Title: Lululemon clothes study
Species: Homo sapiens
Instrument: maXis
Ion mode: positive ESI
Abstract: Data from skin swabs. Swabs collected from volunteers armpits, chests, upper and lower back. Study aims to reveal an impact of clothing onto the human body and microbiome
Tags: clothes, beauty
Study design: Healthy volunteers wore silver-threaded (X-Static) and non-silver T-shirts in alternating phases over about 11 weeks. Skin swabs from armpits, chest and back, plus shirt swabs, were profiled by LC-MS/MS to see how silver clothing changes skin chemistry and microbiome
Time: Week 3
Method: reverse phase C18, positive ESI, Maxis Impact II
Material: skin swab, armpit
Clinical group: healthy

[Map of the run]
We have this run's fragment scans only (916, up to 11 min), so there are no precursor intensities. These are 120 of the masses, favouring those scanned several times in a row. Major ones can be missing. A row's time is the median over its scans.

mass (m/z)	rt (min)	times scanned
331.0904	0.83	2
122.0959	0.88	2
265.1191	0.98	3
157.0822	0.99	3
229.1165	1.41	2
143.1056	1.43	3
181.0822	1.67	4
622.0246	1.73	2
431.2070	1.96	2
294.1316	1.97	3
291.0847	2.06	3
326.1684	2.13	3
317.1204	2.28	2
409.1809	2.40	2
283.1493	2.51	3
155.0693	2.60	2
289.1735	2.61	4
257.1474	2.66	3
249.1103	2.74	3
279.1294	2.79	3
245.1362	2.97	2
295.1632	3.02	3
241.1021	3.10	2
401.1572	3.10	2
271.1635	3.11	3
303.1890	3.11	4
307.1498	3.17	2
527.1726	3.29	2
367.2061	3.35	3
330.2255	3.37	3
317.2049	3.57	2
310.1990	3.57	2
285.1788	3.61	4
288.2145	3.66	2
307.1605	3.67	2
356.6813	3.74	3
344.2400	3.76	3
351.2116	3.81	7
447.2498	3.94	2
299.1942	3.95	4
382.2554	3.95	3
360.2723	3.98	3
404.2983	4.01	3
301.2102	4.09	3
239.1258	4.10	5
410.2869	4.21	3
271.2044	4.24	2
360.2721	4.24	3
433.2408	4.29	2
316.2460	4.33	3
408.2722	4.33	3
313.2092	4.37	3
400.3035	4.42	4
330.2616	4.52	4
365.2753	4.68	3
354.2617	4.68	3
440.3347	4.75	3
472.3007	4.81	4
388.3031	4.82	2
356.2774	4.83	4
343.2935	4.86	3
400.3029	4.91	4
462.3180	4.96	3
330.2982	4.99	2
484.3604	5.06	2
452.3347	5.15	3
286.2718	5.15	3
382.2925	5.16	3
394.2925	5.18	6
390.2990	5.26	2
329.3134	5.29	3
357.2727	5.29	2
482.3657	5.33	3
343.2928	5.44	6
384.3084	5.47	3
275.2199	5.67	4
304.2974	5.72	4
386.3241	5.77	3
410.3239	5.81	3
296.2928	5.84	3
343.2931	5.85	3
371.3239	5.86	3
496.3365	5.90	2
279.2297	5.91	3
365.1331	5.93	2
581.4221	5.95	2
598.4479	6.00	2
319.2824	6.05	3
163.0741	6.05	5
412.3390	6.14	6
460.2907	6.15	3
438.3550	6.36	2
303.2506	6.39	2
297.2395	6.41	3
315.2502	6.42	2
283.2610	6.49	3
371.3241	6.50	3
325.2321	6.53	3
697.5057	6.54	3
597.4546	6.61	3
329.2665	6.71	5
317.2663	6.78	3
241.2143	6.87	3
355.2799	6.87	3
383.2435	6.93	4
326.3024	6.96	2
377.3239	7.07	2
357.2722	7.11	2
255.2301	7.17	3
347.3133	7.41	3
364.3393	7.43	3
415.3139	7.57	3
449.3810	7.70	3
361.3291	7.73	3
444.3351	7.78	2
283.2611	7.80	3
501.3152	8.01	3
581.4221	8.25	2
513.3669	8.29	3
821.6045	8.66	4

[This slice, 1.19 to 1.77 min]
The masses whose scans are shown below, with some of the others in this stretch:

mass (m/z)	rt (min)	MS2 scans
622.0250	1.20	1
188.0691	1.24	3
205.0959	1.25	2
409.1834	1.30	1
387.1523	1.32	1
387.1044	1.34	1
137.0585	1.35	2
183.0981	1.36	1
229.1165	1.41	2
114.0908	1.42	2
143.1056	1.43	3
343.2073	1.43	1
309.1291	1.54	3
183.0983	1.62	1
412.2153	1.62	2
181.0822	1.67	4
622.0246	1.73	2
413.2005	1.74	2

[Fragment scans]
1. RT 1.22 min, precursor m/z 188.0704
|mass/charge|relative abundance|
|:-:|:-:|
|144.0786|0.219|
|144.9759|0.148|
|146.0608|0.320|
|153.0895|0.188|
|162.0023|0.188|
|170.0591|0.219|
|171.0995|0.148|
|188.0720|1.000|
Ion formula C11H10NO2+; adduct and structure open.

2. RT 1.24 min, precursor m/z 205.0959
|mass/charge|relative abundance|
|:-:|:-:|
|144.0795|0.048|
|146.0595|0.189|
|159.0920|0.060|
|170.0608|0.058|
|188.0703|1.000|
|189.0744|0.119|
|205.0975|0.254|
Putatively Tryptophan (C11H12N2O2, [M+H]+): c1cccc2c(CC(N)C(=O)O)c[nH]c12 Could also be O=C(O)CNCc1c[nH]c2ccccc12.
Annotated peaks: 205.0975 = C11H13N2O2+ (precursor) | 188.0703 = C11H10NO2+ loss of NH3 | 170.0608 = C11H8NO+ loss of H2O + NH3 | 159.0920 = C10H11N2+ loss of CH2O2 | 146.0595 = C9H8NO+ loss of C2H5NO | 144.0795 = C10H10N+ loss of CH3NO2

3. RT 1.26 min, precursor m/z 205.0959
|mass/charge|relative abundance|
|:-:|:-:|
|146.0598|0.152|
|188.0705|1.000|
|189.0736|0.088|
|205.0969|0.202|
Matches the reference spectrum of Tryptophan. Formula C11H12N2O2, ion [M+H]+, structure NC(Cc1c[nH]c2ccccc12)C(=O)O. Ambiguous: O=C(O)CNCc1c[nH]c2ccccc12 fits too. (Organoheterocyclic compounds > Indoles and derivatives).
Annotated peaks: 205.0969 = C11H13N2O2+ (precursor) | 188.0705 = C11H10NO2+ loss of NH3 | 146.0598 = C9H8NO+ loss of C2H5NO

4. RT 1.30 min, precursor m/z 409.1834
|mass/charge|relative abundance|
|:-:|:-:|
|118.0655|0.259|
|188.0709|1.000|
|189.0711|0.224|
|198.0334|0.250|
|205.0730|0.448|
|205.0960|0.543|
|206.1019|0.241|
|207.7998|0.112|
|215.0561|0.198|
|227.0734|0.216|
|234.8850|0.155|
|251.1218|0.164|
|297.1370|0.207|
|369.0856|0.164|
Elutes with scan 2, and the two masses fit one molecule, C11H12N2O2, as [M+H]+ there and [2M+H]+ here. The ion is then C22H25N4O4+.
Annotated peaks: 215.0561 = C10H7N4O2+ loss of C12H18O2 | 205.0960 = C11H13N2O2+ | 205.0730 = C9H9N4O2+ | 189.0711 = C15H9+ | 188.0709 = C11H10NO2+ | 118.0655 = C8H8N+

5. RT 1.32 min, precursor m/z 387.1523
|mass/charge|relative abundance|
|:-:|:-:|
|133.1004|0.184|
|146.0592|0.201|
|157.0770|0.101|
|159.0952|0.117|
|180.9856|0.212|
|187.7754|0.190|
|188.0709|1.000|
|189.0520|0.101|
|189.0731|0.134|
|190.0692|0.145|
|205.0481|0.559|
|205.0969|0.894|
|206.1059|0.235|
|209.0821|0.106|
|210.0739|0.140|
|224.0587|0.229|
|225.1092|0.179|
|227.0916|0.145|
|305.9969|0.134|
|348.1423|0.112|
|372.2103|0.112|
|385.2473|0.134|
Best ion formula, uncertain: C20H23N2O6+. A better scan would help confirm this. (p = 0.63).
Annotated peaks: 348.1423 = C18H22NO6+ loss of C2HN | 227.0916 = C11H15O5+ loss of C9H8N2O | 210.0739 = C10H12NO4+ loss of C10H11NO2 | 209.0821 = C11H13O4+ loss of C9H10N2O2 | 205.0969 = C11H13N2O2+ loss of C9H10O4 | 205.0481 = C11H9O4+ loss of C9H14N2O2 | 190.0692 = C7H12NO5+ loss of C13H11NO | 189.0520 = C6H9N2O5+ loss of C14H14O | 188.0709 = C11H10NO2+ loss of C9H13NO4 | 157.0770 = C10H9N2+ | 146.0592 = C9H8NO+ | 133.1004 = C10H13+

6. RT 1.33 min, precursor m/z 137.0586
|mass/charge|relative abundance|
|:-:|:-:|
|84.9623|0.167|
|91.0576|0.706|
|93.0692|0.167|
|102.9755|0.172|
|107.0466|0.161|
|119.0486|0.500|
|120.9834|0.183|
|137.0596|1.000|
Best ion formula, uncertain: C8H9O2+.

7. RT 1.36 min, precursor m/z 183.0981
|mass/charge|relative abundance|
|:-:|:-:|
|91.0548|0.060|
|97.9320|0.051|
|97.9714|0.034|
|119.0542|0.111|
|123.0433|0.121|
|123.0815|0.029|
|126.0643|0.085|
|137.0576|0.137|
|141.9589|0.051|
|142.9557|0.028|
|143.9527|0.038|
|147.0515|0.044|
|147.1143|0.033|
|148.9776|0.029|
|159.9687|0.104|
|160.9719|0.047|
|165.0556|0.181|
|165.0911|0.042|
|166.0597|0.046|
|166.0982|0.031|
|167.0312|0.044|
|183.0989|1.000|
Best ion formula, uncertain: C8H16NaO3+. A better scan would help confirm this.

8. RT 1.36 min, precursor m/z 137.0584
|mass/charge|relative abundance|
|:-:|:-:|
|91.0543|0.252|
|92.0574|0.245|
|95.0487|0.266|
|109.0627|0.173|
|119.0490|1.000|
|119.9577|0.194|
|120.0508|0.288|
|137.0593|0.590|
Ion C8H9O2+, likely [M+H]+ of C8H8O2; structure open. (p = 0.81).
Annotated peaks: 137.0593 = C8H9O2+ (precursor) | 119.0490 = C8H7O+ loss of H2O | 95.0487 = C6H7O+ loss of C2H2O | 91.0543 = C7H7+ loss of CH2O2

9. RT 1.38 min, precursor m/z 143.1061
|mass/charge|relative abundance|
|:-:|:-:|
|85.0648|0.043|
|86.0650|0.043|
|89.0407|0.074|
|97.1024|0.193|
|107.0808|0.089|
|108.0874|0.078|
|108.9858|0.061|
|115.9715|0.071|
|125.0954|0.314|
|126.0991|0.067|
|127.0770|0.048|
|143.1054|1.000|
Ion C8H15O2+, likely [M+H]+ of C8H14O2; structure open. A better scan would help confirm this. (p = 0.92).
Chance of each structure for C8H14O2 [M+H]+: gamma-Octanolactone, CCCCC1CCC(=O)O1 0.09 | 3,6-Octanedione, CCC(=O)CCC(=O)CC 0.04 | 6-methylheptane-2,5-dione, CC(=O)CCC(=O)C(C)C 0.03 | 3-methylheptane-2,6-dione, CC(=O)CCC(C)C(C)=O 0.03 | 2,5-Octanedione, CCCC(=O)CCC(C)=O 0.03 | something else 0.78
Annotated peaks: 143.1054 = C8H15O2+ (precursor) | 127.0770 = C7H11O2+ loss of CH4 | 125.0954 = C8H13O+ loss of H2O | 97.1024 = C7H13+ loss of CH2O2 | 85.0648 = C5H9O+ loss of C3H6O

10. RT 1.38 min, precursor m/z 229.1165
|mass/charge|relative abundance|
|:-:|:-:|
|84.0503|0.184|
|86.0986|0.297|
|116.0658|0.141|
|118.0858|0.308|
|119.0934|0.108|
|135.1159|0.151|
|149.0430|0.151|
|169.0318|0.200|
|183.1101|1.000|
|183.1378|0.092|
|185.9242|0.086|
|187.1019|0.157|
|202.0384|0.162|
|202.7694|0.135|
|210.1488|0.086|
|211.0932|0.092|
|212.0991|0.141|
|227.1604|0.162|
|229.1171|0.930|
Ion formula C10H17N2O4+; adduct and structure open. A better scan would help confirm this.

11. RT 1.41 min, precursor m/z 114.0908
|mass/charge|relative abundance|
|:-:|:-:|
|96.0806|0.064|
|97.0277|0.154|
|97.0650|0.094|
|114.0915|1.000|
Ion C6H12NO+, likely [M+H]+ of C6H11NO; structure open. (p = 0.83).
Chance of each structure for C6H11NO [M+H]+: 6-aminocyclohex-3-en-1-ol, NC1CC=CCC1O 0.07 | 6-methyl-1,2,3,6-tetrahydropyridin-2-ol, CC1C=CCC(O)N1 0.04 | 6-aminocyclohex-2-en-1-ol, NC1CCC=CC1O 0.04 | something else 0.85
Annotated peaks: 114.0915 = C6H12NO+ (precursor) | 97.0650 = C6H9O+ loss of NH3 | 96.0806 = C6H10N+ loss of H2O

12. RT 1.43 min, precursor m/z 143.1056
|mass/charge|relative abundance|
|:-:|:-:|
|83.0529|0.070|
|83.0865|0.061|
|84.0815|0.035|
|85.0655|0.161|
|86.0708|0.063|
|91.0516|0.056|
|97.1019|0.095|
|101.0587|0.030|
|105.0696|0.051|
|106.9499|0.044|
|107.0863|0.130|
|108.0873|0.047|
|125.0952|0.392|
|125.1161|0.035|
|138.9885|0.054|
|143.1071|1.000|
Ion C8H15O2+, likely [M+H]+ of C8H14O2; structure open. (p = 0.76).
Annotated peaks: 143.1071 = C8H15O2+ (precursor) | 125.0952 = C8H13O+ loss of H2O | 107.0863 = C8H11+ loss of 2 H2O | 101.0587 = C5H9O2+ loss of C3H6 | 97.1019 = C7H13+ loss of CH2O2 | 85.0655 = C5H9O+ loss of C3H6O | 83.0865 = C6H11+ loss of C2H4O2

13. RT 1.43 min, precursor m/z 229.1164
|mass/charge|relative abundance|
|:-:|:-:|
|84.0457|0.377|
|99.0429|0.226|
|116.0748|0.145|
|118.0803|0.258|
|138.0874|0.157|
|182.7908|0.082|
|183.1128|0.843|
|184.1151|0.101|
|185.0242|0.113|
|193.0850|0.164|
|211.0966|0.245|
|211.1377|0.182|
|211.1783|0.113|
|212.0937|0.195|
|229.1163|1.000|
[M+H]+ of C10H16N2O4; a weak lead is Pyroglutamylvaline, CC(C)C(NC(=O)C1CCC(=O)N1)C(=O)O or something close to it. (p = 0.51). Class: Carboxylic acids and derivatives.
Chance of each structure for C10H16N2O4 [M+H]+: Pyroglutamylvaline, CC(C)C(NC(=O)C1CCC(=O)N1)C(=O)O 0.38 | something else 0.62
Annotated peaks: 229.1163 = C10H17N2O4+ (precursor) | 212.0937 = C10H14NO4+ loss of NH3 | 183.1128 = C9H15N2O2+ loss of CH2O2 | 99.0429 = C5H7O2+ loss of C5H10N2O2 | 84.0457 = C4H6NO+ loss of C6H11NO3

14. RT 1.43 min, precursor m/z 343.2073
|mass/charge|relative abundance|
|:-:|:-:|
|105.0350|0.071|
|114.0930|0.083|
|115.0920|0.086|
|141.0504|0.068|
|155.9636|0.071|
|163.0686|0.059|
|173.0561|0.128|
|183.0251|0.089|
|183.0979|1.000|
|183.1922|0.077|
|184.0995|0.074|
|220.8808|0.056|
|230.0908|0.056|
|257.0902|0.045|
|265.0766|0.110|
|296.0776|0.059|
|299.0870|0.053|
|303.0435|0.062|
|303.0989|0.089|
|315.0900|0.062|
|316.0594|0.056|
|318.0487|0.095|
Ion formula C16H32NaO6+; adduct and structure open. A better scan would help confirm this. (p = 0.94).
Annotated peaks: 183.0979 = C8H16NaO3+ loss of C8H16O3 | 141.0504 = C5H10NaO3+ | 105.0350 = C7H5O+

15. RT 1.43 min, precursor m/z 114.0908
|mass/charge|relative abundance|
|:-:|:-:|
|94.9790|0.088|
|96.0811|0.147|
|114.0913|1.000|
Ion C6H12NO+, likely [M+H]+ of C6H11NO; structure open. A better scan would help confirm this. (p = 0.83).
Annotated peaks: 114.0913 = C6H12NO+ (precursor) | 96.0811 = C6H10N+ loss of H2O

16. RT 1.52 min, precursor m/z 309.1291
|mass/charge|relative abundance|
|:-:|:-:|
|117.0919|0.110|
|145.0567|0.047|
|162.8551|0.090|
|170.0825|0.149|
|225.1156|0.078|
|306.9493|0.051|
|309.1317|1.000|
Best ion formula, uncertain: C14H22NaO6+. This ion alone may not settle the call.

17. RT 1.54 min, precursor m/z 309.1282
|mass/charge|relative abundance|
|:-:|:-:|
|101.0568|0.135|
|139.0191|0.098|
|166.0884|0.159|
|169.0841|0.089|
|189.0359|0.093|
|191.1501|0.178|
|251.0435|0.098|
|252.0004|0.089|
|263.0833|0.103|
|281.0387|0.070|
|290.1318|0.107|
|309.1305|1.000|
Best ion formula, uncertain: C14H22NaO6+. This ion alone may not settle the call.

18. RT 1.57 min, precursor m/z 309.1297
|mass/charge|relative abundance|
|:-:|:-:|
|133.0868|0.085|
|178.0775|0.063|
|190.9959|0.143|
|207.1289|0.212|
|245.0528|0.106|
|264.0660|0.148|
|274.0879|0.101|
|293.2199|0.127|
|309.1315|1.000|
Best ion formula, uncertain: C14H22NaO6+. This ion alone may not settle the call.

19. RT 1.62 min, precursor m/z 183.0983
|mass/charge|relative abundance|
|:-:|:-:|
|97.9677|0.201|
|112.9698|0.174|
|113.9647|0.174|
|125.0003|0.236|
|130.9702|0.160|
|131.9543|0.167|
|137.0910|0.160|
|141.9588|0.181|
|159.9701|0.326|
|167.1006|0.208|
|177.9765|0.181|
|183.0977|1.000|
Best ion formula, uncertain: C6H11N6O+. A better scan would help confirm this. Much of the strong signal is not assigned to this ion.

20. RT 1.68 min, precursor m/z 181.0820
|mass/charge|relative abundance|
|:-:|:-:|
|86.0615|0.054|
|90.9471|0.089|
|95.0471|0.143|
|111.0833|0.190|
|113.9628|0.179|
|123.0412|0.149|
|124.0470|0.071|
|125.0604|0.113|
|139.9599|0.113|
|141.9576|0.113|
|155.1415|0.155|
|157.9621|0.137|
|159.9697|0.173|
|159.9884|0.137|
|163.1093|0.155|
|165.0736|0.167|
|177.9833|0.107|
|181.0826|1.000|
Likely inorganic or metal-containing ion. A better scan would help confirm this. (p = 0.72)

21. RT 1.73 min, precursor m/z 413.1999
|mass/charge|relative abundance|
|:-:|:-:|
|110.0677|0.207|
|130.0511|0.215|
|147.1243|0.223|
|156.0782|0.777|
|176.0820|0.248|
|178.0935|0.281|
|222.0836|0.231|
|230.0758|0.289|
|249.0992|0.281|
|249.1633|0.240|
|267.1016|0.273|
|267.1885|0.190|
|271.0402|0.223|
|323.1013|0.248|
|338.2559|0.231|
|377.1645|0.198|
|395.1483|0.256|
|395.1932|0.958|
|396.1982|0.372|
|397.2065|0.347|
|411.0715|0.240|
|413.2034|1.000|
Mass differences fit H2O to 395.1932. Low-mass fragments fit 147.1243 C5H15N4O+.

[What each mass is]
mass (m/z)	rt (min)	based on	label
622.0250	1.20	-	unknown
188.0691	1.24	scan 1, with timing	probably [M+H-NH3]+ of the molecule that gives 205.0959 (putatively Tryptophan or an isomer)
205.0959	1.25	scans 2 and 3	putatively Tryptophan or an isomer, C11H12N2O2 [M+H]+
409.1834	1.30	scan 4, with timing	probably [2M+H]+ of the molecule that gives 205.0959 (putatively Tryptophan or an isomer)
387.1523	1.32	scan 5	tentatively C20H23N2O6+
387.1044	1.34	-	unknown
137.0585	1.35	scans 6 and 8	probably C8H8O2 [M+H]+
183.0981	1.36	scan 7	tentatively C8H16NaO3+
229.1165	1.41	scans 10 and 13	tentatively Pyroglutamylvaline or an isomer, C10H16N2O4 [M+H]+
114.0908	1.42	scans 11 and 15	probably C6H11NO [M+H]+
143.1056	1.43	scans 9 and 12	probably C8H14O2 [M+H]+
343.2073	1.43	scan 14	probably C16H32NaO6+
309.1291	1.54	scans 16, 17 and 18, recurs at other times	tentatively C14H22NaO6+ (perhaps background, or a peak's tail)
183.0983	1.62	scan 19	tentatively C6H11N6O+ (the spectrum may be mixed)
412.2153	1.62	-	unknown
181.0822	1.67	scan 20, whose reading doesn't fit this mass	unknown
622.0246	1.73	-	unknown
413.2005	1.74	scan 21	unknown

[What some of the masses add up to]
- At 1.25 min, 3 masses probably come from one molecule, putatively Tryptophan or an isomer (C11H12N2O2): 205.0959 [M+H]+, 409.1834 [2M+H]+ and 188.0691 [M+H-NH3]+.